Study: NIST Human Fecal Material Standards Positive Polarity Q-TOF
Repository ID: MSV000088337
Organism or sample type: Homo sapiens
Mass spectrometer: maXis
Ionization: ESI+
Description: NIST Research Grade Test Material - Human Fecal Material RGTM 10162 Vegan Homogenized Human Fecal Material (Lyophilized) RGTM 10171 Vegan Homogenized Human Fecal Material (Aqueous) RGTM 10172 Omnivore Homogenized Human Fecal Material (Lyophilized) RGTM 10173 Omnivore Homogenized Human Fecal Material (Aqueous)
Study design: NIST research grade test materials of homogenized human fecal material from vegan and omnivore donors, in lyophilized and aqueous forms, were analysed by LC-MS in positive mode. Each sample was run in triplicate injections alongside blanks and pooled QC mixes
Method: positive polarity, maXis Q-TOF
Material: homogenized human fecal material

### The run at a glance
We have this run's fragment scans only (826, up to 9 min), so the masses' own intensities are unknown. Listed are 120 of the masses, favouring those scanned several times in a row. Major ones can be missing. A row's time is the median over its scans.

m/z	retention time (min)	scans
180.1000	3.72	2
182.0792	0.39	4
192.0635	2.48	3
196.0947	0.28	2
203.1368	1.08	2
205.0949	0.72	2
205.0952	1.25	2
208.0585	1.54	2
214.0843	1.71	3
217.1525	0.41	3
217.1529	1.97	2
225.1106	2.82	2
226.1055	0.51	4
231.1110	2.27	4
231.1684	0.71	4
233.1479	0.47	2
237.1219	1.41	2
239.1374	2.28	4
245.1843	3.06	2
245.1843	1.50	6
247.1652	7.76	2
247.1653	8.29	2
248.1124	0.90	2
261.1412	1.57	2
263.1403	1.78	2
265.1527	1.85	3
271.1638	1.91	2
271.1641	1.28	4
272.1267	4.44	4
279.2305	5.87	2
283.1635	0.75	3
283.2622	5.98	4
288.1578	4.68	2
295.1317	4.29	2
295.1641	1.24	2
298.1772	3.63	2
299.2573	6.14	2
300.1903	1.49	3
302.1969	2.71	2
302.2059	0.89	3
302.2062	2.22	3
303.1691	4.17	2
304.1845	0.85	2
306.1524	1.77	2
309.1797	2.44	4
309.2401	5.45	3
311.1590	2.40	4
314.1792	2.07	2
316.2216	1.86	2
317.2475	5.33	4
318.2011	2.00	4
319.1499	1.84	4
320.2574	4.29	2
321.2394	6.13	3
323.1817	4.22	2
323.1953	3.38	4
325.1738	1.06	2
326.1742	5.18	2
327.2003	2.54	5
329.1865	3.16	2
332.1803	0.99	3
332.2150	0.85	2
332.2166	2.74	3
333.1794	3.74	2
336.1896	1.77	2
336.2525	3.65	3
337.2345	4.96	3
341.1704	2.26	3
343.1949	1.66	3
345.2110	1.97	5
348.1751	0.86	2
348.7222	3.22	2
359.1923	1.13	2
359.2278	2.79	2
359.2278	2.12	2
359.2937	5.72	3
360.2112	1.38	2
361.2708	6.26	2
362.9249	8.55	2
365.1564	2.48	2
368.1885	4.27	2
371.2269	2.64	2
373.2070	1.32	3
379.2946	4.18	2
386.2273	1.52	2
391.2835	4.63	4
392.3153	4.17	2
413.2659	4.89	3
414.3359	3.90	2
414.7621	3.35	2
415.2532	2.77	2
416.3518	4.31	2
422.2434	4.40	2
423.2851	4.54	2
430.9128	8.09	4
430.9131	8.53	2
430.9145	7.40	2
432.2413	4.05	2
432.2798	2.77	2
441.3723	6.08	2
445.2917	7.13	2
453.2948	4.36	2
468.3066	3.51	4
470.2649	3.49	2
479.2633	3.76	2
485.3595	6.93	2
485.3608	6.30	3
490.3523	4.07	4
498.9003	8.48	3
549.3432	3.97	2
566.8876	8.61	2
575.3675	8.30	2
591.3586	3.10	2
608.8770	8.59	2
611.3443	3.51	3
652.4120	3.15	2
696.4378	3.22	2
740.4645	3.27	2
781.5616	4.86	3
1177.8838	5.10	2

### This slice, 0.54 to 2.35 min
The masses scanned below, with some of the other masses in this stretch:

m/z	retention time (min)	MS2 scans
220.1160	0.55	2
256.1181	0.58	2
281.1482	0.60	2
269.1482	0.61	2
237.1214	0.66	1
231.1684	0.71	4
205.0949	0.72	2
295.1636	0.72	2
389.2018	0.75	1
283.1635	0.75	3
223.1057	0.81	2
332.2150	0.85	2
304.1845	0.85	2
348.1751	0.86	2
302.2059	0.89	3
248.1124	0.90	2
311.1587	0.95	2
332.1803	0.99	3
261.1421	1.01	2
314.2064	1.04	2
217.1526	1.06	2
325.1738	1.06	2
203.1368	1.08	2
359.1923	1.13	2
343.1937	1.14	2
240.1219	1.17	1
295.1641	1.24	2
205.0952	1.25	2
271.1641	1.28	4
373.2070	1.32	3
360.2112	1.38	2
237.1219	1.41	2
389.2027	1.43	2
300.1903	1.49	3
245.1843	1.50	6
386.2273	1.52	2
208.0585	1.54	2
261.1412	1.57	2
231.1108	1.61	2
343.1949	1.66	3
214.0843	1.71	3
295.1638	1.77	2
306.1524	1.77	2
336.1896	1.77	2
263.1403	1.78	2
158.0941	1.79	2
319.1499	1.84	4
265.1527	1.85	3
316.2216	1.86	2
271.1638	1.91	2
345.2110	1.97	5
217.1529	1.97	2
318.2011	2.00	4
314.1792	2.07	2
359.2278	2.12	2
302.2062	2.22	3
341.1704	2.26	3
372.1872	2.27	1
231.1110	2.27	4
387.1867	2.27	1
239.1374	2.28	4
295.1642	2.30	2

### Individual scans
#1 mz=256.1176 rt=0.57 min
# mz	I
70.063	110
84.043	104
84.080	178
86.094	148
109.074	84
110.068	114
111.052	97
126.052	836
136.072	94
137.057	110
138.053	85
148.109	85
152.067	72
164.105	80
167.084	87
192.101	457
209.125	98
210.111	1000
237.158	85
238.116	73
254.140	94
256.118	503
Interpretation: Ion formula probably C12H18NO5+. Estimated probability 0.69.
Peak assignments:
- 70.063 C4H8N+
- 84.043 C4H6NO+
- 84.080 C5H10N+
- 126.052 C6H8NO2+
- 137.057 C8H9O2+
- 138.053 C7H8NO2+
- 148.109 C10H14N+
- 164.105 C10H14NO+
- 192.101 C11H14NO2+
- 210.111 C11H16NO3+
- 256.118 precursor

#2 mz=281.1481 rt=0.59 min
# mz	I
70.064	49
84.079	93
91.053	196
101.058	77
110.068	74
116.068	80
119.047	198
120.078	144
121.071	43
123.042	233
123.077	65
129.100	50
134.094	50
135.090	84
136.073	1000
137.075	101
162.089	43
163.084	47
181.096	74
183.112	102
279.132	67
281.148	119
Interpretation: [M+H]+ of C14H20N2O4; a weak lead is Tyrosyl-Valine, CC(C)C(NC(=O)C(N)Cc1ccc(O)cc1)C(=O)O or something close to it. Estimated probability 0.51. Class: Carboxylic acids and derivatives.
Peak assignments:
- 70.064 C4H8N+
- 84.079 C5H10N+
- 91.053 C7H7+
- 101.058 C5H9O2+
- 116.068 C5H10NO2+
- 119.047 C8H7O+
- 120.078 C8H10N+
- 123.042 C7H7O2+
- 129.100 C6H13N2O+
- 134.094 C9H12N+
- 135.090 C8H11N2+
- 136.073 C8H10NO+
- 162.089 C10H12NO+
- 163.084 C9H11N2O+
- 181.096 C9H13N2O2+
- 183.112 C9H15N2O2+
- 281.148 precursor

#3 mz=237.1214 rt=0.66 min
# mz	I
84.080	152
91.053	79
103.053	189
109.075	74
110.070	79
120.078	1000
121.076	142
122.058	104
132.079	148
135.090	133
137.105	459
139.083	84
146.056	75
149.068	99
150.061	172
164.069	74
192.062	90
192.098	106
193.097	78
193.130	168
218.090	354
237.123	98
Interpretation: C12H17N2O3+; most likely C12H16N2O3 as [M+H]+. No structure assigned. Estimated probability 0.73.
Peak assignments:
- 84.080 C5H10N+
- 91.053 C7H7+
- 103.053 C8H7+
- 109.075 C6H9N2+
- 120.078 C8H10N+
- 122.058 C7H8NO+
- 132.079 C9H10N+
- 135.090 C8H11N2+
- 137.105 C8H13N2+
- 149.068 C8H9N2O+
- 164.069 C9H10NO2+
- 192.062 C10H10NO3+
- 192.098 C11H14NO2+
- 193.097 C10H13N2O2+
- 193.130 C11H17N2O+
- 237.123 precursor

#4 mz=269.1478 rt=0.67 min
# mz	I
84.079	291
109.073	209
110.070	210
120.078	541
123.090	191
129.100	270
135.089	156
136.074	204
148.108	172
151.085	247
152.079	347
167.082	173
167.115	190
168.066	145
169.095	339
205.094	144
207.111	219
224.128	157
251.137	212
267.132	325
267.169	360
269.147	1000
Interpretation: Neutral losses: C6H10O4 to 123.090. Low-mass fragments fit 84.079 C5H10N+. Often a marker: 84.079 (lysine or pipecolate immonium); isomers are possible.

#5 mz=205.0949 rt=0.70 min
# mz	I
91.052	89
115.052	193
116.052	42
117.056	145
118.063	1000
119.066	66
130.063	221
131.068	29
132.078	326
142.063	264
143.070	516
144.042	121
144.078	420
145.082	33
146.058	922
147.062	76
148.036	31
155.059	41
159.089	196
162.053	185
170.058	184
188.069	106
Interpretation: Likely Tryptophan, NC(Cc1c[nH]c2ccccc12)C(=O)O (C11H12N2O2, [M+H]+). Estimated probability 0.72. Class: Indoles and derivatives.
Peak assignments:
- 91.052 C7H7+
- 115.052 C9H7+
- 118.063 C8H8N+ (*c1c[nH]c2ccccc12)
- 130.063 C9H8N+ indolylmethyl (quinolinium)
- 132.078 C9H10N+ (*Cc1c[nH]c2ccccc12)
- 142.063 C10H8N+
- 144.042 C9H6NO+
- 144.078 C10H10N+
- 146.058 C9H8NO+
- 155.059 C10H7N2+
- 159.089 C10H11N2+ tryptophan immonium
- 162.053 C9H8NO2+
- 170.058 C11H8NO+
- 188.069 C11H10NO2+
Candidates for C11H12N2O2 [M+H]+, with the chance of each:
- 0.72 Tryptophan, NC(Cc1c[nH]c2ccccc12)C(=O)O
- 0.28 not listed

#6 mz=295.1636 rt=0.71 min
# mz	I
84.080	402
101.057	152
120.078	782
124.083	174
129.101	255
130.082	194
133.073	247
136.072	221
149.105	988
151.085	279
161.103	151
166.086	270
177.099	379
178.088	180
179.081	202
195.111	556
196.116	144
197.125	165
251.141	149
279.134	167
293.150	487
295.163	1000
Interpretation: C15H23N2O4+; most likely C15H22N2O4 as [M+H]+. No structure assigned. This scan alone may not settle the call. Estimated probability 0.78.
Peak assignments:
- 84.080 C5H10N+
- 120.078 C8H10N+
- 129.101 C6H13N2O+
- 149.105 C9H13N2+
- 151.085 C8H11N2O+
- 166.086 C9H12NO2+
- 177.099 C10H13N2O+
- 179.081 C9H11N2O2+
- 195.111 C10H15N2O2+
- 197.125 C10H17N2O2+
- 295.163 precursor

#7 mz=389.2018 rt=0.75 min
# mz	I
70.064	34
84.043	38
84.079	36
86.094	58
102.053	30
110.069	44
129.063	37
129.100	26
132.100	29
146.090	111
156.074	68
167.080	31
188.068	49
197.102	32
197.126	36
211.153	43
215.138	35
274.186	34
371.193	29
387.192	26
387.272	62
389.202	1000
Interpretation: Ion formula probably C16H29N4O7+. Another ion of the same compound would help confirm this. Estimated probability 0.68.
Peak assignments:
- 70.064 C4H8N+
- 84.043 C4H6NO+
- 84.079 C5H10N+
- 86.094 C5H12N+
- 102.053 C4H8NO2+
- 129.100 C6H13N2O+
- 132.100 C6H14NO2+
- 146.090 C5H12N3O2+
- 156.074 C6H10N3O2+
- 167.080 C8H11N2O2+
- 188.068 C11H10NO2+
- 197.102 C8H13N4O2+
- 197.126 C10H17N2O2+
- 211.153 C10H19N4O+
- 215.138 C10H19N2O3+
- 389.202 precursor

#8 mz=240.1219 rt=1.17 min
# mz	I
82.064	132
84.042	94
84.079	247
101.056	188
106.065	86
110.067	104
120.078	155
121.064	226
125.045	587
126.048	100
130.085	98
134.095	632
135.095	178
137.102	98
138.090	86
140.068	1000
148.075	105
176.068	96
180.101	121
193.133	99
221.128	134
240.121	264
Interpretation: Ion formula probably C12H18NO4+. This scan alone may not settle the call. Estimated probability 0.75.
Peak assignments:
- 82.064 C5H8N+
- 84.042 C4H6NO+
- 84.079 C5H10N+
- 106.065 C7H8N+
- 120.078 C8H10N+
- 121.064 C8H9O+
- 130.085 C6H12NO2+
- 134.095 C9H12N+
- 138.090 C8H12NO+
- 140.068 C7H10NO2+
- 148.075 C9H10NO+
- 176.068 C10H10NO2+
- 180.101 C10H14NO2+
- 240.121 precursor

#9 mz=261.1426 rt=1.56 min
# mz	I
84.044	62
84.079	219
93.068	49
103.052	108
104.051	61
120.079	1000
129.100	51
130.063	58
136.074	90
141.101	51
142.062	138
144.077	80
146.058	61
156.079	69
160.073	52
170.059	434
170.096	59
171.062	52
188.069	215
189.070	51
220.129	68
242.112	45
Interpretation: Low-mass fragments fit 84.079 C5H10N+, 84.044 C4H6NO+. Often a marker: 84.079 (lysine or pipecolate immonium); isomers are possible.

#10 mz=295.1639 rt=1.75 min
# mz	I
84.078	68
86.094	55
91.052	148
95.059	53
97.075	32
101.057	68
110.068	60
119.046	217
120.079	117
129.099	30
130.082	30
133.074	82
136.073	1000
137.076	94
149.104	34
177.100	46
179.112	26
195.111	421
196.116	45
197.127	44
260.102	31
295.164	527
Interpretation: C15H23N2O4+; most likely C15H22N2O4 as [M+H]+. No structure assigned. Estimated probability 0.94. Class: Carboxylic acids and derivatives.
Peak assignments:
- 86.094 C5H12N+
- 91.052 C7H7+
- 95.059 C5H7N2+
- 101.057 C5H9O2+
- 119.046 C8H7O+
- 120.079 C8H10N+
- 133.074 C8H9N2+
- 136.073 C8H10NO+
- 177.100 C10H13N2O+
- 195.111 C10H15N2O2+
- 197.127 C10H17N2O2+
- 295.164 precursor
Candidates for C15H22N2O4 [M+H]+, with the chance of each:
- 0.15 H-Tyr-Ile-OH, CCC(C)C(NC(=O)C(N)Cc1ccc(O)cc1)C(=O)O
- 0.09 H-Tyr-Leu-OH, CC(C)CC(NC(=O)C(N)Cc1ccc(O)cc1)C(=O)O
- 0.76 not listed

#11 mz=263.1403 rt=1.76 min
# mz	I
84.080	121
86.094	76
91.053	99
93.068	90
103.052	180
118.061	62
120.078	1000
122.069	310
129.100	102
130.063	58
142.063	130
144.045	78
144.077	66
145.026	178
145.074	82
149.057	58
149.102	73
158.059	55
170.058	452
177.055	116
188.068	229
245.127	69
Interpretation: Ion formula probably C14H19N2O3+. This spectrum alone may not be enough to confirm it. Estimated probability 0.71.
Peak assignments:
- 84.080 C5H10N+
- 86.094 C5H12N+
- 91.053 C7H7+
- 93.068 C7H9+
- 103.052 C8H7+
- 120.078 C8H10N+
- 129.100 C6H13N2O+
- 130.063 C9H8N+
- 142.063 C10H8N+
- 145.026 C9H5O2+
- 145.074 C9H9N2+
- 149.057 C9H9O2+
- 158.059 C10H8NO+
- 170.058 C11H8NO+
- 188.068 C11H10NO2+
- 245.127 C14H17N2O2+
Candidates for C14H18N2O3 [M+H]+, with the chance of each:
- 0.21 COc1cc(C=CC(=O)N2CCNCC2)ccc1O
- 0.79 not listed

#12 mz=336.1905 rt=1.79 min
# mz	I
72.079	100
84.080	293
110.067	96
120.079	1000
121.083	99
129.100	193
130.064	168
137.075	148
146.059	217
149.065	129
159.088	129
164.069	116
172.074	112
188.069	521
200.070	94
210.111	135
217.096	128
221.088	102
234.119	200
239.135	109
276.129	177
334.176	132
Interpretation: C17H26N3O4+; most likely C17H25N3O4 as [M+H]+. No structure assigned. This scan alone may not settle the call. Estimated probability 0.87.
Peak assignments:
- 72.079 C4H10N+
- 84.080 C5H10N+
- 120.079 C8H10N+
- 129.100 C6H13N2O+
- 130.064 C9H8N+
- 146.059 C9H8NO+
- 164.069 C9H10NO2+
- 172.074 C11H10NO+
- 188.069 C11H10NO2+
- 210.111 C11H16NO3+
- 217.096 C12H13N2O2+
- 221.088 C11H13N2O3+
- 234.119 C12H16N3O2+
- 239.135 C12H19N2O3+
- 276.129 C14H18N3O3+
Candidates for C17H25N3O4 [M+H]+, with the chance of each:
- 0.07 Phe-Ala-Val, CC(NC(=O)C(N)Cc1ccccc1)C(=O)NC(C(=O)O)C(C)C
- 0.03 CC(=O)NC(Cc1ccccc1)C(=O)NC(CCCCN)C(=O)O
- 0.90 not listed

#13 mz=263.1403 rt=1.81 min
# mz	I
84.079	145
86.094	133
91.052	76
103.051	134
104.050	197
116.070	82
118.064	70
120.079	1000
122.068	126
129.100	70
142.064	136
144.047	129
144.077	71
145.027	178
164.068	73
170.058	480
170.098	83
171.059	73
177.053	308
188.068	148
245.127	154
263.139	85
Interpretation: Ion formula probably C11H23N2O3S+. This spectrum alone may not be enough to confirm it. Estimated probability 0.63.
Peak assignments:
- 84.079 C5H10N+
- 86.094 C5H12N+
- 91.052 C7H7+
- 116.070 C5H10NO2+
- 118.064 C8H8N+
- 120.079 C8H10N+
- 129.100 C6H13N2O+
- 142.064 C10H8N+
- 144.047 C6H10NOS+
- 170.098 C9H16NS+
- 245.127 C11H21N2O2S+
- 263.139 precursor
Candidates for C11H22N2O3S [M+H]+, with the chance of each:
- 0.23 Leu-met, CSCCC(NC(=O)C(N)CC(C)C)C(=O)O
- 0.04 H-Ile-Met-OH, CCC(C)C(N)C(=O)NC(CCSC)C(=O)O
- 0.73 not listed

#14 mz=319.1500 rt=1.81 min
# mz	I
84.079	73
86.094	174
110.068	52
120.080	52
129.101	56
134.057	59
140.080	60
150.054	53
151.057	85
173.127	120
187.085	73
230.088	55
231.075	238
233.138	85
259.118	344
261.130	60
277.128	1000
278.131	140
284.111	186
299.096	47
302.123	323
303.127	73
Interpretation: Ion formula probably C14H19N6O3+. This scan alone may not settle the call. Estimated probability 0.75.
Peak assignments:
- 84.079 C5H10N+
- 86.094 C5H12N+
- 120.080 C8H10N+
- 129.101 C6H13N2O+
- 140.080 C6H10N3O+
- 150.054 C8H8NO2+
- 187.085 C11H11N2O+
- 231.075 C12H11N2O3+
- 233.138 C12H17N4O+
- 259.118 C13H15N4O2+
- 261.130 C13H17N4O2+
- 277.128 C13H17N4O3+
- 284.111 C14H14N5O2+
- 302.123 C14H16N5O3+

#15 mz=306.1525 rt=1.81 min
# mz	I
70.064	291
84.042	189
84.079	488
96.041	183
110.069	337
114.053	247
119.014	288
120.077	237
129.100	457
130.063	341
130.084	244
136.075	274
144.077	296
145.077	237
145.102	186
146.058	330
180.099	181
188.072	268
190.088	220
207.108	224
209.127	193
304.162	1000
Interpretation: Low-mass fragments fit 84.079 C5H10N+, 70.064 C4H8N+. Often a marker: 84.079 (lysine or pipecolate immonium), 70.064 (proline immonium); isomers are possible.

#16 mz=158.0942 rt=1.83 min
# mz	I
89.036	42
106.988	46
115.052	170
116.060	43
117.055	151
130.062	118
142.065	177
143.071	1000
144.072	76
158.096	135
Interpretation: C11H12N+; most likely C11H11N as [M+H]+. No structure assigned. Estimated probability 0.78.
Peak assignments:
- 115.052 C9H7+
- 142.065 C10H8N+
- 158.096 precursor

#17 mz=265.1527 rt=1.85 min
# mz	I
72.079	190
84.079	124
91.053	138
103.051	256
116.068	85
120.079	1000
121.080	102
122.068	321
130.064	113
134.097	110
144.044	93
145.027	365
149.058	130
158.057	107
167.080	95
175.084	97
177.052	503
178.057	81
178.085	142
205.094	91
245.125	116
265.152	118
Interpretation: Ion formula probably C14H21N2O3+. Estimated probability 0.55.
Peak assignments:
- 72.079 C4H10N+
- 84.079 C5H10N+
- 91.053 C7H7+
- 120.079 C8H10N+
- 130.064 C9H8N+
- 144.044 C9H6NO+
- 145.027 C9H5O2+
- 149.058 C9H9O2+
- 167.080 C8H11N2O2+
- 175.084 C10H11N2O+
- 177.052 C10H9O3+
- 178.085 C10H12NO2+
- 205.094 C11H13N2O2+
- 265.152 precursor

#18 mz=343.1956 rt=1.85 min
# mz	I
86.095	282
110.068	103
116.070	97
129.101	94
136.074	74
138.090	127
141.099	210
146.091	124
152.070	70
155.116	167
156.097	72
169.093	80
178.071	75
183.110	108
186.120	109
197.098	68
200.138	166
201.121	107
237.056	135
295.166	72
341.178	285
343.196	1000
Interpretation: C15H27N4O5+; most likely C15H26N4O5 as [M+H]+. No structure assigned. Estimated probability 0.91. Class: Carboxylic acids and derivatives. This scan alone may not settle the call.
Peak assignments:
- 86.095 C5H12N+
- 116.070 C5H10NO2+
- 129.101 C6H13N2O+
- 136.074 C8H10NO+
- 138.090 C8H12NO+
- 146.091 C5H12N3O2+
- 152.070 C8H10NO2+
- 155.116 C8H15N2O+
- 183.110 C9H15N2O2+
- 186.120 C8H16N3O2+
- 201.121 C9H17N2O3+
- 343.196 precursor
Candidates for C15H26N4O5 [M+H]+, with the chance of each:
- 0.13 Asn-Ile-Pro, CCC(C)C(NC(=O)C(N)CC(N)=O)C(=O)N1CCCC1C(=O)O
- 0.03 Asn-Leu-Pro, CC(C)CC(NC(=O)C(N)CC(N)=O)C(=O)N1CCCC1C(=O)O
- 0.84 not listed

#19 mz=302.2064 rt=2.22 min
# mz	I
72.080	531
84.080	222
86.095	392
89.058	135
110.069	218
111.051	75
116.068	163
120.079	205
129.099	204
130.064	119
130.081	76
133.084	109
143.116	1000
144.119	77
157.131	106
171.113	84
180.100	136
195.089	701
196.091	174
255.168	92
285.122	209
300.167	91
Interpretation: C14H28N3O4+; most likely C14H27N3O4 as [M+H]+. No structure assigned. This scan alone may not settle the call. Estimated probability 0.92.
Peak assignments:
- 72.080 C4H10N+
- 84.080 C5H10N+
- 86.095 C5H12N+
- 116.068 C5H10NO2+
- 120.079 C8H10N+
- 130.064 C9H8N+
- 143.116 C7H15N2O+
- 157.131 C8H17N2O+
- 255.168 C13H23N2O3+
Candidates for C14H27N3O4 [M+H]+, with the chance of each:
- 0.11 Ala-Leu-Val, CC(C)CC(NC(=O)C(C)N)C(=O)NC(C(=O)O)C(C)C
- 0.10 Ala-Ile-Val, CCC(C)C(NC(=O)C(C)N)C(=O)NC(C(=O)O)C(C)C
- 0.03 Leu-Ala-Val, CC(C)CC(N)C(=O)NC(C)C(=O)NC(C(=O)O)C(C)C
- 0.76 not listed

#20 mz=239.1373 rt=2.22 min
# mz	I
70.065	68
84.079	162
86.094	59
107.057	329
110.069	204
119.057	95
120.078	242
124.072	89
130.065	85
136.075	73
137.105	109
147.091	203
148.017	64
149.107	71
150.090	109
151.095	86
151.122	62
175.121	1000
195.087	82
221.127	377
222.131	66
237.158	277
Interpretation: Ion formula probably C12H19N2O3+. This scan alone may not settle the call. Estimated probability 0.64.
Peak assignments:
- 70.065 C4H8N+
- 84.079 C5H10N+
- 120.078 C8H10N+
- 136.075 C8H10NO+
- 137.105 C8H13N2+
- 147.091 C9H11N2+
- 149.107 C9H13N2+
- 150.090 C9H12NO+
- 151.122 C9H15N2+
- 175.121 C11H15N2+
- 221.127 C12H17N2O2+

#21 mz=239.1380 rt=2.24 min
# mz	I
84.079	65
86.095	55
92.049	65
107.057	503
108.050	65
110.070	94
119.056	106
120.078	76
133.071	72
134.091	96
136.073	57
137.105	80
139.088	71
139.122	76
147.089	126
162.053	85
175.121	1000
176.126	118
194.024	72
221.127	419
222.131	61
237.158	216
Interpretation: C12H19N2O3+; most likely C12H18N2O3 as [M+H]+. No structure assigned. Estimated probability 0.87. Class: Carboxylic acids and derivatives. This scan alone may not settle the call.
Peak assignments:
- 84.079 C5H10N+
- 86.095 C5H12N+
- 92.049 C6H6N+
- 136.073 C8H10NO+
- 137.105 C8H13N2+
- 139.122 C8H15N2+
- 147.089 C9H11N2+
- 162.053 C9H8NO2+
- 175.121 C11H15N2+
- 221.127 C12H17N2O2+

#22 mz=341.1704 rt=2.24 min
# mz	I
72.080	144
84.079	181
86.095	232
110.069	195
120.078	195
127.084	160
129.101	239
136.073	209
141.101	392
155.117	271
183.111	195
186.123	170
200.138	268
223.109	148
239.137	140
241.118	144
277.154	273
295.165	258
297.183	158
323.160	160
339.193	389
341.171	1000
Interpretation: Neutral losses: CH2O2 + H2O to 277.154. Low-mass fragments fit 86.095 C5H12N+, 84.079 C5H10N+, 72.080 C4H10N+. Often a marker: 86.095 (leucine or isoleucine immonium), 84.079 (lysine or pipecolate immonium); isomers are possible.

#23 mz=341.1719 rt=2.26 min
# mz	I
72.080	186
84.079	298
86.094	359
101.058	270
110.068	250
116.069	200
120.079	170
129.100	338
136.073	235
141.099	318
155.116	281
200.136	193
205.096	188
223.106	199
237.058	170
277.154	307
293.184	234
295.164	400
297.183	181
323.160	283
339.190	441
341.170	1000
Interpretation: Ion formula probably C16H25N2O6+. This scan alone may not settle the call. Estimated probability 0.69.
Peak assignments:
- 72.080 C4H10N+
- 84.079 C5H10N+
- 86.094 C5H12N+
- 101.058 C5H9O2+
- 116.069 C5H10NO2+
- 120.079 C8H10N+
- 129.100 C6H13N2O+
- 136.073 C8H10NO+
- 141.099 C7H13N2O+
- 155.116 C8H15N2O+
- 205.096 C11H13N2O2+
- 223.106 C11H15N2O3+
- 277.154 C15H21N2O3+
- 295.164 C15H23N2O4+
- 341.170 precursor

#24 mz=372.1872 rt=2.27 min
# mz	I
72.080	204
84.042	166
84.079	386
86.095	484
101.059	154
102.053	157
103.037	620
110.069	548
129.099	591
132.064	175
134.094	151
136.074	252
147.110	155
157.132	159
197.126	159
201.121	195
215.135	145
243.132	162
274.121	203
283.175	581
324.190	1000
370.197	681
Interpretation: Low-mass fragments fit 147.110 C6H15N2O2+, 132.064 C5H10NO3+, 103.037 C4H7O3+, 102.053 C4H8NO2+, 86.095 C5H12N+, 84.079 C5H10N+, 72.080 C4H10N+. Often a marker: 86.095 (leucine or isoleucine immonium), 84.079 (lysine or pipecolate immonium); isomers are possible.

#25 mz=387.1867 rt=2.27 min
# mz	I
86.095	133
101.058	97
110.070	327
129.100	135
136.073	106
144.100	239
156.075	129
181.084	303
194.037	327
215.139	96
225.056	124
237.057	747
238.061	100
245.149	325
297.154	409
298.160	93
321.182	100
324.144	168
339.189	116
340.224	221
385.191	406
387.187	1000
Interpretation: Low-mass fragments fit 86.095 C5H12N+. Often a marker: 86.095 (leucine or isoleucine immonium); isomers are possible.

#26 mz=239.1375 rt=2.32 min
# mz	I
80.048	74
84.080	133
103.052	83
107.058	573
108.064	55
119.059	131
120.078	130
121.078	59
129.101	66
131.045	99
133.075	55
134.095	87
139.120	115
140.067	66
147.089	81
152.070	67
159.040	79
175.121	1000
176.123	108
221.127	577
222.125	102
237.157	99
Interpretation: Ion formula probably C12H19N2O3+. This scan alone may not settle the call. Estimated probability 0.70.
Peak assignments:
- 80.048 C5H6N+
- 84.080 C5H10N+
- 103.052 C8H7+
- 107.058 C6H7N2+
- 119.059 C7H7N2+
- 129.101 C6H13N2O+
- 133.075 C8H9N2+
- 134.095 C9H12N+
- 139.120 C8H15N2+
- 147.089 C9H11N2+
- 152.070 C8H10NO2+
- 175.121 C11H15N2+
- 221.127 C12H17N2O2+

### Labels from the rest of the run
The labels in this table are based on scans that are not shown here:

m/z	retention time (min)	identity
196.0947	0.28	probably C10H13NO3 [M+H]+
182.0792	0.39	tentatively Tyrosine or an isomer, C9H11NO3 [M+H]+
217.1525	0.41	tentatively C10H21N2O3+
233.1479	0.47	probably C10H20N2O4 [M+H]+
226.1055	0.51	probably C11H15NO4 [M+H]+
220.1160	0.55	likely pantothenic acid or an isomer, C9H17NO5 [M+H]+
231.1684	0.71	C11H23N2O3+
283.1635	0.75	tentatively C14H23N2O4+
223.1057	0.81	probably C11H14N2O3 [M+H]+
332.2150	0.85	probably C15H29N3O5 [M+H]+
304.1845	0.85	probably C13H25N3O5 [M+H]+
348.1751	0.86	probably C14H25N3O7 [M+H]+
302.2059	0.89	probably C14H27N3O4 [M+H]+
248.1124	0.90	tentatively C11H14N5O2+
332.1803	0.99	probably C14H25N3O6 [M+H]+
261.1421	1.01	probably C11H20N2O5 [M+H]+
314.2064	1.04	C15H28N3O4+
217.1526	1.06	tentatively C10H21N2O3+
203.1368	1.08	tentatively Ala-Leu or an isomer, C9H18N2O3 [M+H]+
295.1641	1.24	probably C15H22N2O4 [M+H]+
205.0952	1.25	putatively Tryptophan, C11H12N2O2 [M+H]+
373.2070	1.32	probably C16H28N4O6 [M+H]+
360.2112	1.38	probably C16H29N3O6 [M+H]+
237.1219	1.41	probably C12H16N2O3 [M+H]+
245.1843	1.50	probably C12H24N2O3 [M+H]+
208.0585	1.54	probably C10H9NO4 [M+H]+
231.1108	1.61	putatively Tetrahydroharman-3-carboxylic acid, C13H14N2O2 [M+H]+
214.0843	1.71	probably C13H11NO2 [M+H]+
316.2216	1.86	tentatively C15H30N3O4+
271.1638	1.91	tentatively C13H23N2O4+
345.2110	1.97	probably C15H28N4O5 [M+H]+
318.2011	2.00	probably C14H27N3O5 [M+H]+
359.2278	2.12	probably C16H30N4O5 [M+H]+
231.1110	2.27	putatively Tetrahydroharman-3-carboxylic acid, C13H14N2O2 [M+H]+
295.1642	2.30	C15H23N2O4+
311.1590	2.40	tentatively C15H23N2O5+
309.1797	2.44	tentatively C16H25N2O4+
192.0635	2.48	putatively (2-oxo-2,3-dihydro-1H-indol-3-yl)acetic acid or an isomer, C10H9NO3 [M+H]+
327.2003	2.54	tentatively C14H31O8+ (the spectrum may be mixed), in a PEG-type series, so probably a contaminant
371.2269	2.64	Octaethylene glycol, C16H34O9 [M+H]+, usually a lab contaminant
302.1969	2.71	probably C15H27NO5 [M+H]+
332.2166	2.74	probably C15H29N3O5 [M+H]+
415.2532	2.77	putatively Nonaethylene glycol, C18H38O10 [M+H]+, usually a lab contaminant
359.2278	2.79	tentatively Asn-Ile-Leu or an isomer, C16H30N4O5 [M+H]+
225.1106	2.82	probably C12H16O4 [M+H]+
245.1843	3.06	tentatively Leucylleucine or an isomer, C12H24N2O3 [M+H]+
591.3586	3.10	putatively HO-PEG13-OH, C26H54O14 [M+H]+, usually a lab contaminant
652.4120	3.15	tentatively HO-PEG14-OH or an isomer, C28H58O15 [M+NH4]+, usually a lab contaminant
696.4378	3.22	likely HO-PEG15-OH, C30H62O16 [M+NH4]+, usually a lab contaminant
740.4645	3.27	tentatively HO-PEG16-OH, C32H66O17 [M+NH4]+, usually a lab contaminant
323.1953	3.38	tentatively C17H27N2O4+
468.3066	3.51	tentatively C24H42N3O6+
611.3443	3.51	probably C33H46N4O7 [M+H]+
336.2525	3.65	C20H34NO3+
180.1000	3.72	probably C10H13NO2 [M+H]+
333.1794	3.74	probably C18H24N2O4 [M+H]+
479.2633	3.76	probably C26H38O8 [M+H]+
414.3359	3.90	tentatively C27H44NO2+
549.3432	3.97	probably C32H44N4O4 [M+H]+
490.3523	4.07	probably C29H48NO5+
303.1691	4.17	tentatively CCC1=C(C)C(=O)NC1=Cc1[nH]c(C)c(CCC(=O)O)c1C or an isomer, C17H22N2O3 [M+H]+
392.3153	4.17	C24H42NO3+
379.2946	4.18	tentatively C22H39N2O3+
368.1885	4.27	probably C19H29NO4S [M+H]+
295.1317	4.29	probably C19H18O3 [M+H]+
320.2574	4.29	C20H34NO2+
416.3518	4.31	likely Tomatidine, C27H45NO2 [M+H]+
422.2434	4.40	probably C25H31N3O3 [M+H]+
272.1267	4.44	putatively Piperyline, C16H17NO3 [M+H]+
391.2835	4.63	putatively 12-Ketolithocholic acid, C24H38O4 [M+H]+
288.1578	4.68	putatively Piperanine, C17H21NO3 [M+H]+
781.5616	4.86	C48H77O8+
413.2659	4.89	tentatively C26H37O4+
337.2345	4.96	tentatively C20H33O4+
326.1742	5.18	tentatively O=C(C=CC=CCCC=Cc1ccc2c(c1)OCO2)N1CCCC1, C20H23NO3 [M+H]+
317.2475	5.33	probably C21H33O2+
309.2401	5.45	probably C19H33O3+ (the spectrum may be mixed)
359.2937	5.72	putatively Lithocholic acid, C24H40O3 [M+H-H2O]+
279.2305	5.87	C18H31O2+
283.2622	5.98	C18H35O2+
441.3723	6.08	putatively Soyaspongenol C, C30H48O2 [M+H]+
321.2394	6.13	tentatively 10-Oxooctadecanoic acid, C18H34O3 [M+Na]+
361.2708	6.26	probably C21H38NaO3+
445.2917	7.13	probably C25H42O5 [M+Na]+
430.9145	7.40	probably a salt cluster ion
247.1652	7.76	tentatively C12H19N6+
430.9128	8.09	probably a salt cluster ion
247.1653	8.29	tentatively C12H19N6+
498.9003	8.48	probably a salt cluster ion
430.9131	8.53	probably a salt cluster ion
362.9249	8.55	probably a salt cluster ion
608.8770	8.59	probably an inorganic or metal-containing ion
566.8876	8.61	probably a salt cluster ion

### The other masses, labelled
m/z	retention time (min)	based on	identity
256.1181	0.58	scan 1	tentatively C12H18NO5+
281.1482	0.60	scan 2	tentatively Tyrosyl-Valine or an isomer, C14H20N2O4 [M+H]+
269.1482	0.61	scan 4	unlabelled
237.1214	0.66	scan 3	probably C12H16N2O3 [M+H]+
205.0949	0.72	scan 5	likely Tryptophan, C11H12N2O2 [M+H]+
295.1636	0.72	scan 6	probably C15H22N2O4 [M+H]+
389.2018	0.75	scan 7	tentatively C16H29N4O7+
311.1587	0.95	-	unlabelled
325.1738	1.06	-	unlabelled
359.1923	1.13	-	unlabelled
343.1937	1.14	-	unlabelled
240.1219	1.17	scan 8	tentatively C12H18NO4+
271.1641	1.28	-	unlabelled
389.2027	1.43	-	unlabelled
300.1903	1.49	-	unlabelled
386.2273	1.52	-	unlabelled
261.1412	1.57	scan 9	unlabelled
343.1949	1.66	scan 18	probably C15H26N4O5 [M+H]+
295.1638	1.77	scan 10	probably C15H22N2O4 [M+H]+
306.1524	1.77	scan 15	unlabelled
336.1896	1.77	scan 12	probably C17H25N3O4 [M+H]+
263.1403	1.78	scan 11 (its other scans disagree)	tentatively C14H19N2O3+
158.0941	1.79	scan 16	probably C11H11N [M+H]+
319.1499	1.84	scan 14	tentatively C14H19N6O3+
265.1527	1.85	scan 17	tentatively C14H21N2O3+
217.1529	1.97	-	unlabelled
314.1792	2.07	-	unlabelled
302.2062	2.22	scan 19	probably C14H27N3O4 [M+H]+
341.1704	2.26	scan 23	tentatively C16H25N2O6+
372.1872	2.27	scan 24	unlabelled
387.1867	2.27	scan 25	unlabelled
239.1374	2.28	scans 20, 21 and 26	probably C12H18N2O3 [M+H]+
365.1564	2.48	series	likely a PEG-type polymer or detergent, in a series with steps of C2H4O
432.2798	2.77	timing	probably [M+NH4]+ of the molecule that gives 415.2532 (putatively Nonaethylene glycol), usually a lab contaminant
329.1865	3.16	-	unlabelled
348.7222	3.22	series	likely a PEG-type polymer or detergent, in a series with steps of C2H4O
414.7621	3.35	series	likely a PEG-type polymer or detergent, in a series with steps of C2H4O
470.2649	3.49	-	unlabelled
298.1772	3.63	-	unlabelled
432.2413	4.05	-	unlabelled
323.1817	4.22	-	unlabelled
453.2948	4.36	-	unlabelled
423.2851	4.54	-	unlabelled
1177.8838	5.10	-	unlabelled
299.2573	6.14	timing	probably [M+H]+ of the molecule that gives 321.2394 (tentatively 10-Oxooctadecanoic acid)
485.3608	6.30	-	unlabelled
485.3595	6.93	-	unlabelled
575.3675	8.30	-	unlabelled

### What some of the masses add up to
- At 2.77 min, 2 masses probably come from one molecule, putatively Nonaethylene glycol (C18H38O10), usually a lab contaminant: 415.2532 [M+H]+ and 432.2798 [M+NH4]+.
- At 6.13 min, 2 masses probably come from one molecule, tentatively 10-Oxooctadecanoic acid (C18H34O3): 321.2394 [M+Na]+ and 299.2573 [M+H]+.